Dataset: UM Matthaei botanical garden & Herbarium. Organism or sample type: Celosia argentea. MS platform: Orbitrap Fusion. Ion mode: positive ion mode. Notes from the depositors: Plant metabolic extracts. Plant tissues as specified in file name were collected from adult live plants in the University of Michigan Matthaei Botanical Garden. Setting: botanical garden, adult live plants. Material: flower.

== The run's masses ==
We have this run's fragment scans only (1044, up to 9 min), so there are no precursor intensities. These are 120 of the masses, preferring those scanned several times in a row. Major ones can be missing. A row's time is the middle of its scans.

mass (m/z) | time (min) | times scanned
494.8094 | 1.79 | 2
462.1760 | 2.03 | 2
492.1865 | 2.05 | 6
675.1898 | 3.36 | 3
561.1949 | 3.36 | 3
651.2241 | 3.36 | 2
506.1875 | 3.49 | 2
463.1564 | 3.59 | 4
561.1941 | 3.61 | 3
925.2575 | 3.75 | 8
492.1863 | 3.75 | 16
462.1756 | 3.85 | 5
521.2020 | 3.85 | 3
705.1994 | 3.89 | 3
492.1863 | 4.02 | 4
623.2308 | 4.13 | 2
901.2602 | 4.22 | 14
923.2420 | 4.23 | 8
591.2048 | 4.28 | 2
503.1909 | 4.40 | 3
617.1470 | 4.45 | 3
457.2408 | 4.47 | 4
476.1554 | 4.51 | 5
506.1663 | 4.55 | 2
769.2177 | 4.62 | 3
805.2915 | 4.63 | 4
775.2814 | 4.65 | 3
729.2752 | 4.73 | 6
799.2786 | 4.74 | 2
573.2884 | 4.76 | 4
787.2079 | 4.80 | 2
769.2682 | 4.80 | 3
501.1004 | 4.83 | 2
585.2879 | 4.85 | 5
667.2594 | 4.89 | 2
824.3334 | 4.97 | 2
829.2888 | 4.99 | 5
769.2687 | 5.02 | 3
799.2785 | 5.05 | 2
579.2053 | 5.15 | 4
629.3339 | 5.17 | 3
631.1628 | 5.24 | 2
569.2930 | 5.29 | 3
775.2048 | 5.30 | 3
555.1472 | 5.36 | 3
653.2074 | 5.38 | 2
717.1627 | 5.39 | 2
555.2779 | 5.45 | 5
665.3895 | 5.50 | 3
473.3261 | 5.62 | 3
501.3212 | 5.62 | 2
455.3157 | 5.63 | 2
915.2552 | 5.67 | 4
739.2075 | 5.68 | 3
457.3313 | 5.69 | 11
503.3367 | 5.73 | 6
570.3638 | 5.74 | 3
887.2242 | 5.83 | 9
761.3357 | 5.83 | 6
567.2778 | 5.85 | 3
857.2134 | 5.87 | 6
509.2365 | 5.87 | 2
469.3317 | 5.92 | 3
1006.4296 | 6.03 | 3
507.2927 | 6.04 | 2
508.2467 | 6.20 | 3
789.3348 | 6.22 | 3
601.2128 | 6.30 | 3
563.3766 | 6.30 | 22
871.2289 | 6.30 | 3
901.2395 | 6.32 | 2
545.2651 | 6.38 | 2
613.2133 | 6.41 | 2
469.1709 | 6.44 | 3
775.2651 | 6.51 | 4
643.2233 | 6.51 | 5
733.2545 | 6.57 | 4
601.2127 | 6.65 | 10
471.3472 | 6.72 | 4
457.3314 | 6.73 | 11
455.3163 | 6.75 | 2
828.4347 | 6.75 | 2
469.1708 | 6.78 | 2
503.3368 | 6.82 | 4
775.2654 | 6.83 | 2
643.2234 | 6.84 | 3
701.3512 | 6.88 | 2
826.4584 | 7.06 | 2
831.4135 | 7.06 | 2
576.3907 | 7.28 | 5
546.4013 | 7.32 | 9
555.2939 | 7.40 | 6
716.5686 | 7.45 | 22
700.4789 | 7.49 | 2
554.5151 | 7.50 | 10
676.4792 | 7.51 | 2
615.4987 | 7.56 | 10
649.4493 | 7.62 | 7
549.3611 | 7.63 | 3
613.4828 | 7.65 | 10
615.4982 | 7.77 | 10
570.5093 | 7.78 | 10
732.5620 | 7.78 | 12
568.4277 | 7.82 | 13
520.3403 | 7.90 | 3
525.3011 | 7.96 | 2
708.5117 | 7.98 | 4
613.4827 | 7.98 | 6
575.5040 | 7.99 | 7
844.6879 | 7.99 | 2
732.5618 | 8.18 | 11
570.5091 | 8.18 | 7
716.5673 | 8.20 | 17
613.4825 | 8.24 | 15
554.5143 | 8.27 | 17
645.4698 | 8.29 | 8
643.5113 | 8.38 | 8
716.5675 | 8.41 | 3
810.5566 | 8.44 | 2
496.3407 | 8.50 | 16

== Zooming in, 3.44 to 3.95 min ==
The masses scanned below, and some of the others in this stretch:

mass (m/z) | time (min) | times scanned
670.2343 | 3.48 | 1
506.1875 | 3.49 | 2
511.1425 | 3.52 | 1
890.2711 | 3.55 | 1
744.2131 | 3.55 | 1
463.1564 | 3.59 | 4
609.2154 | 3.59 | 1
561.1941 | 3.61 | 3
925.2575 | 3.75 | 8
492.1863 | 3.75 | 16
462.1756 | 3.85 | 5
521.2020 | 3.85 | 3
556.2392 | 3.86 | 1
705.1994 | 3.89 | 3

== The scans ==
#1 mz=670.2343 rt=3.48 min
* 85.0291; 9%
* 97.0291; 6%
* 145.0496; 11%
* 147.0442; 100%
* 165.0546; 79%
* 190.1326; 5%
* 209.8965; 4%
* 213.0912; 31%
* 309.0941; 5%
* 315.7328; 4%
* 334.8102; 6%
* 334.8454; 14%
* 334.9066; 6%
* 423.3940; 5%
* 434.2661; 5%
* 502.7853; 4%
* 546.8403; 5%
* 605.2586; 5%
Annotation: C30H40NO16+; most likely C30H36O16 as [M+NH4]+. No structure assigned.
Assigned peaks:
213.0912 = C14H13O2+
165.0546 = C9H9O3+
147.0442 = C9H7O2+
145.0496 = C6H9O4+
97.0291 = C5H5O2+
85.0291 = C4H5O2+

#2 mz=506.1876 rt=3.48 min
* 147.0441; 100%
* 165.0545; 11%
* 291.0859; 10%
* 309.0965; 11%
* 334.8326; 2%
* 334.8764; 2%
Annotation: C21H32NO13+; most likely C21H28O13 as [M+NH4]+. No structure assigned. Class: Cinnamic acids and derivatives.
Assigned peaks:
309.0965 = C15H17O7+
165.0545 = C9H9O3+
147.0441 = C9H7O2+

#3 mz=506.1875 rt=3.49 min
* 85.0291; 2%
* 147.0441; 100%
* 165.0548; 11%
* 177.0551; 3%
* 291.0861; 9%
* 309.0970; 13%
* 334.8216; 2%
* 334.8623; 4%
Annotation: C21H32NO13+; most likely C21H28O13 as [M+NH4]+. No structure assigned. Class: Cinnamic acids and derivatives.
Assigned peaks:
309.0970 = C15H17O7+
165.0548 = C9H9O3+
147.0441 = C9H7O2+

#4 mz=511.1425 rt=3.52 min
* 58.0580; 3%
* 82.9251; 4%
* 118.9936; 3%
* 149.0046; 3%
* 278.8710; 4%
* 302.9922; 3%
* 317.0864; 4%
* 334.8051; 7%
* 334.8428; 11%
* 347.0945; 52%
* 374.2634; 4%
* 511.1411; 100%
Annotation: Comes out with scan 2, and together they fit one molecule, C21H28O13, as [M+NH4]+ there and [M+Na]+ here. That would make the ion C21H28NaO13+.
Assigned peaks:
511.1411 = precursor
347.0945 = C12H20NaO10+
317.0864 = C13H17O9+

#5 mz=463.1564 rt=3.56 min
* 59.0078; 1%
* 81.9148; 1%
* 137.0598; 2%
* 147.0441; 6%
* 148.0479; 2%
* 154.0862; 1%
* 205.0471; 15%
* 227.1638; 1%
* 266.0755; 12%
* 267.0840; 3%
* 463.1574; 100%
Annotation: [M+Na]+ of C21H28O10; best candidate, uncertain: COc1cc(C(O)C(CO)Oc2c(OC)cc(C(O)C(O)CO)cc2OC)ccc1O. A better scan would help confirm this.
Assigned peaks:
463.1574 = precursor
267.0840 = C11H16NaO6+
266.0755 = C11H15NaO6+•
227.1638 = C13H23O3+
205.0471 = C9H10NaO4+
147.0441 = C9H7O2+
137.0598 = C8H9O2+
Candidates for C21H28O10 [M+Na]+, with the chance of each:
COc1cc(C(O)C(CO)Oc2c(OC)cc(C(O)C(O)CO)cc2OC)ccc1O, p=0.53
other, p=0.47

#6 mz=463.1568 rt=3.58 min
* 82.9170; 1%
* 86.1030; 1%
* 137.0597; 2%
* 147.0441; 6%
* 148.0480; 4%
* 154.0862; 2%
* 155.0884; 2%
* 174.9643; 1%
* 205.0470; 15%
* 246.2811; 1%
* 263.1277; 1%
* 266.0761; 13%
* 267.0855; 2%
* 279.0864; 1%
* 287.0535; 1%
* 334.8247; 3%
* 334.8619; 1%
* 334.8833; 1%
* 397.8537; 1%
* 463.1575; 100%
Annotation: [M+Na]+ of C21H28O10; best candidate, uncertain: COc1cc(C(O)C(CO)Oc2c(OC)cc(C(O)C(O)CO)cc2OC)ccc1O. A better scan would help confirm this.
Assigned peaks:
463.1575 = precursor
287.0535 = C13H12NaO6+
279.0864 = C14H15O6+
266.0761 = C11H15NaO6+•
263.1277 = C15H19O4+
205.0470 = C9H10NaO4+
147.0441 = C9H7O2+
137.0597 = C8H9O2+
Candidates for C21H28O10 [M+Na]+, with the chance of each:
COc1cc(C(O)C(CO)Oc2c(OC)cc(C(O)C(O)CO)cc2OC)ccc1O, p=0.55
other, p=0.45

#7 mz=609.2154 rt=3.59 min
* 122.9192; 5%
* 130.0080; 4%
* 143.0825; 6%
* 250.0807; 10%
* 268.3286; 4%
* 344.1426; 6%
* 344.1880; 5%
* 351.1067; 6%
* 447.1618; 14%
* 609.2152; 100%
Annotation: Best ion formula, uncertain: C27H38NaO14+.
Assigned peaks:
609.2152 = precursor
447.1618 = C21H28NaO9+
351.1067 = C17H19O8+
250.0807 = C11H15NaO5+•

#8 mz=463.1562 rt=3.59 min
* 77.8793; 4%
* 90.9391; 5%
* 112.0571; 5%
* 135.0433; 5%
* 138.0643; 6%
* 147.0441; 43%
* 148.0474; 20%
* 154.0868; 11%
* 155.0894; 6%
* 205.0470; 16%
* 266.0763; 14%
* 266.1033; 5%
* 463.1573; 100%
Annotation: [M+Na]+ of C21H28O10; best candidate, uncertain: COc1cc(C(O)C(CO)Oc2c(OC)cc(C(O)C(O)CO)cc2OC)ccc1O. A better scan would help confirm this.
Assigned peaks:
463.1573 = precursor
266.0763 = C11H15NaO6+•
205.0470 = C9H10NaO4+
147.0441 = C9H7O2+
135.0433 = C8H7O2+
Candidates for C21H28O10 [M+Na]+, with the chance of each:
COc1cc(C(O)C(CO)Oc2c(OC)cc(C(O)C(O)CO)cc2OC)ccc1O, p=0.54
other, p=0.46

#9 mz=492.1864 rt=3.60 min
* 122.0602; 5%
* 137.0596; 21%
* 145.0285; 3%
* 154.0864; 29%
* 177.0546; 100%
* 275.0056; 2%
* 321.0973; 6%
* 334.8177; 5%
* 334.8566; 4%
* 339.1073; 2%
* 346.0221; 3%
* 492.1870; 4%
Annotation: The ion is C24H30NO10+.
Assigned peaks:
492.1870 = precursor
321.0973 = C16H17O7+
177.0546 = C10H9O3+
154.0864 = C8H12NO2+
137.0596 = C8H9O2+
122.0602 = C7H8NO+

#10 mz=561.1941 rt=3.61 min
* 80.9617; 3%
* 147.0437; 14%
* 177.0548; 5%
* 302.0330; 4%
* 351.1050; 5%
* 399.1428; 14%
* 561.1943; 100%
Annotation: C26H34NaO12+; most likely C26H34O12 as [M+Na]+. No structure assigned.
Assigned peaks:
561.1943 = precursor
399.1428 = C20H24NaO7+
351.1050 = C15H20NaO8+
177.0548 = C10H9O3+
147.0437 = C9H7O2+

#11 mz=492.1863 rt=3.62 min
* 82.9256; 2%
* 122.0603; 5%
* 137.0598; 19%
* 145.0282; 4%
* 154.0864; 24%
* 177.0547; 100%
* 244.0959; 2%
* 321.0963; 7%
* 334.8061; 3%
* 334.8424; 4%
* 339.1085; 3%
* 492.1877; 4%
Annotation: C24H30NO10+; most likely C24H29NO10 as [M+H]+. No structure assigned.
Assigned peaks:
492.1877 = precursor
321.0963 = C16H17O7+
177.0547 = C10H9O3+
154.0864 = C8H12NO2+
145.0282 = C9H5O2+
137.0598 = C8H9O2+
122.0603 = C7H8NO+

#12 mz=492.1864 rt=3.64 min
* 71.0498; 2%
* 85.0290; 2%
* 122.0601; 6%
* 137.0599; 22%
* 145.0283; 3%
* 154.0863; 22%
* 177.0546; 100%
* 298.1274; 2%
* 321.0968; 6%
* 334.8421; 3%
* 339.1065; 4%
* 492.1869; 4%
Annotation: The ion is C24H30NO10+.
Assigned peaks:
492.1869 = precursor
339.1065 = C16H19O8+
321.0968 = C16H17O7+
177.0546 = C10H9O3+
154.0863 = C8H12NO2+
137.0599 = C8H9O2+
122.0601 = C7H8NO+

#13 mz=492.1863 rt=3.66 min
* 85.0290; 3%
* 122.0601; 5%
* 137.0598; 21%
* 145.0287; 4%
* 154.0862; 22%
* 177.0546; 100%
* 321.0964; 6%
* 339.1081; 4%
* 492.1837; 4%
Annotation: The ion is C24H30NO10+.
Assigned peaks:
492.1837 = precursor
339.1081 = C16H19O8+
321.0964 = C16H17O7+
177.0546 = C10H9O3+
154.0862 = C8H12NO2+
137.0598 = C8H9O2+
122.0601 = C7H8NO+

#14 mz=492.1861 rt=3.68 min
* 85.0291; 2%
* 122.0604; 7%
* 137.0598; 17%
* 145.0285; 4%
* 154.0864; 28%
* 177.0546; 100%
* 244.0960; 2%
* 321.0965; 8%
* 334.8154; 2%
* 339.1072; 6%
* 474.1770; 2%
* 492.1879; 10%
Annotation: The ion is C24H30NO10+.
Assigned peaks:
492.1879 = precursor
339.1072 = C16H19O8+
321.0965 = C16H17O7+
177.0546 = C10H9O3+
154.0864 = C8H12NO2+
145.0285 = C9H5O2+
137.0598 = C8H9O2+
122.0604 = C7H8NO+

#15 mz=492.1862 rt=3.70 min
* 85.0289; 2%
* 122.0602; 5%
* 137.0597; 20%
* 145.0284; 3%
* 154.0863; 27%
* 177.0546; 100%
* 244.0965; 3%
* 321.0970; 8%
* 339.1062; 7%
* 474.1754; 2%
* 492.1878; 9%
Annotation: C24H30NO10+; most likely C24H29NO10 as [M+H]+. No structure assigned.
Assigned peaks:
492.1878 = precursor
321.0970 = C16H17O7+
177.0546 = C10H9O3+
154.0863 = C8H12NO2+
137.0597 = C8H9O2+
122.0602 = C7H8NO+

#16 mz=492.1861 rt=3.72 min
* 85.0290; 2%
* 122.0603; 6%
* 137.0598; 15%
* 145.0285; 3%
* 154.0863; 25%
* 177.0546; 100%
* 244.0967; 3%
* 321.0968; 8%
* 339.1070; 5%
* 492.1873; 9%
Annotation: The ion is C24H30NO10+.
Assigned peaks:
492.1873 = precursor
339.1070 = C16H19O8+
321.0968 = C16H17O7+
177.0546 = C10H9O3+
154.0863 = C8H12NO2+
137.0598 = C8H9O2+
122.0603 = C7H8NO+

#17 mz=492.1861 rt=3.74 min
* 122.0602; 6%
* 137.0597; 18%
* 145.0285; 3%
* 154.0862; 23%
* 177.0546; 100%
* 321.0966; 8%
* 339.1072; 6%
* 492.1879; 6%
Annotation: The ion is C24H30NO10+.
Assigned peaks:
492.1879 = precursor
339.1072 = C16H19O8+
321.0966 = C16H17O7+
177.0546 = C10H9O3+
154.0862 = C8H12NO2+
137.0597 = C8H9O2+
122.0602 = C7H8NO+

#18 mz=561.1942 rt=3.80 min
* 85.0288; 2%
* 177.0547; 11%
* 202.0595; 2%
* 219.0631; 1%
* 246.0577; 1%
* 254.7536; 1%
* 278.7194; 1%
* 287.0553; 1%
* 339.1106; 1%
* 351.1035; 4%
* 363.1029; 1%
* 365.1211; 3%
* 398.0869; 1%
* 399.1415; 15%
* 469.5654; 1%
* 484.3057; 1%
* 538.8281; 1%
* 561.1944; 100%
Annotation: The ion is C26H34NaO12+.
Assigned peaks:
561.1944 = precursor
399.1415 = C20H24NaO7+
365.1211 = C16H22NaO8+
287.0553 = C15H11O6+
219.0631 = C10H12NaO4+
202.0595 = C10H11NaO3+•
177.0547 = C10H9O3+
85.0288 = C4H5O2+

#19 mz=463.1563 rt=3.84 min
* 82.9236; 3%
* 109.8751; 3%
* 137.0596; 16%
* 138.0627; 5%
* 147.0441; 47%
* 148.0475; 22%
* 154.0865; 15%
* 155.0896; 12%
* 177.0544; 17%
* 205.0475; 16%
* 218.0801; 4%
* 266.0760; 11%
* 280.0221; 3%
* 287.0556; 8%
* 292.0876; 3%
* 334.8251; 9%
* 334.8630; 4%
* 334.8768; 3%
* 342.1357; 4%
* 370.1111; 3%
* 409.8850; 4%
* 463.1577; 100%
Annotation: [M+Na]+ of C21H28O10; best candidate, uncertain: COc1cc(C(O)C(CO)Oc2c(OC)cc(C(O)C(O)CO)cc2OC)ccc1O. A better scan would help confirm this.
Assigned peaks:
463.1577 = precursor
266.0760 = C11H15NaO6+•
205.0475 = C9H10NaO4+
177.0544 = C10H9O3+
147.0441 = C9H7O2+
137.0596 = C8H9O2+
Candidates for C21H28O10 [M+Na]+, with the chance of each:
COc1cc(C(O)C(CO)Oc2c(OC)cc(C(O)C(O)CO)cc2OC)ccc1O, p=0.55
other, p=0.45

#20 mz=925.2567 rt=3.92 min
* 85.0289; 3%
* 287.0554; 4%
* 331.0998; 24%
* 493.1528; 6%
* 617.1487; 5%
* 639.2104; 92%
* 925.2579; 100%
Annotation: C39H50NaO24+; most likely C39H50O24 as [M+Na]+. No structure assigned. Class: Flavonoids.
Assigned peaks:
925.2579 = precursor
639.2104 = C24H40NaO18+
493.1528 = C18H30NaO14+
331.0998 = C12H20NaO9+
287.0554 = C15H11O6+

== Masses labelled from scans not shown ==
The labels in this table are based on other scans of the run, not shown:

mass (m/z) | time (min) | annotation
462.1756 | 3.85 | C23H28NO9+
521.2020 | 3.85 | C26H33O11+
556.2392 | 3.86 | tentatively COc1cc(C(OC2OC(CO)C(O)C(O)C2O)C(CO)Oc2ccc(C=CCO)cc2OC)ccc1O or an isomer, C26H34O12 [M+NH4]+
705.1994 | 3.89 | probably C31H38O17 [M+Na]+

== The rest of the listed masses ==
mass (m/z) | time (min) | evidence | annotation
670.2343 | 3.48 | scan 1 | probably C30H36O16 [M+NH4]+
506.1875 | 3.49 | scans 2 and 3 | probably C21H28O13 [M+NH4]+
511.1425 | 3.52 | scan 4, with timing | probably [M+Na]+ of the molecule that gives 506.1875 (C21H28O13)
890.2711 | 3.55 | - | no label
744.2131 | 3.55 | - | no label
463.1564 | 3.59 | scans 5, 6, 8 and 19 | tentatively COc1cc(C(O)C(CO)Oc2c(OC)cc(C(O)C(O)CO)cc2OC)ccc1O, C21H28O10 [M+Na]+
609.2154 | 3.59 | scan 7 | tentatively C27H38NaO14+
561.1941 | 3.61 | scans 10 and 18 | probably C26H34O12 [M+Na]+
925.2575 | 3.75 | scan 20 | probably C39H50O24 [M+Na]+
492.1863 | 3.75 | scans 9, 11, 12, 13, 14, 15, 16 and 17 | probably C24H29NO10 [M+H]+

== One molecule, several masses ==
- At 3.49 min, 2 masses probably come from one molecule, C21H28O13: 506.1875 [M+NH4]+ and 511.1425 [M+Na]+.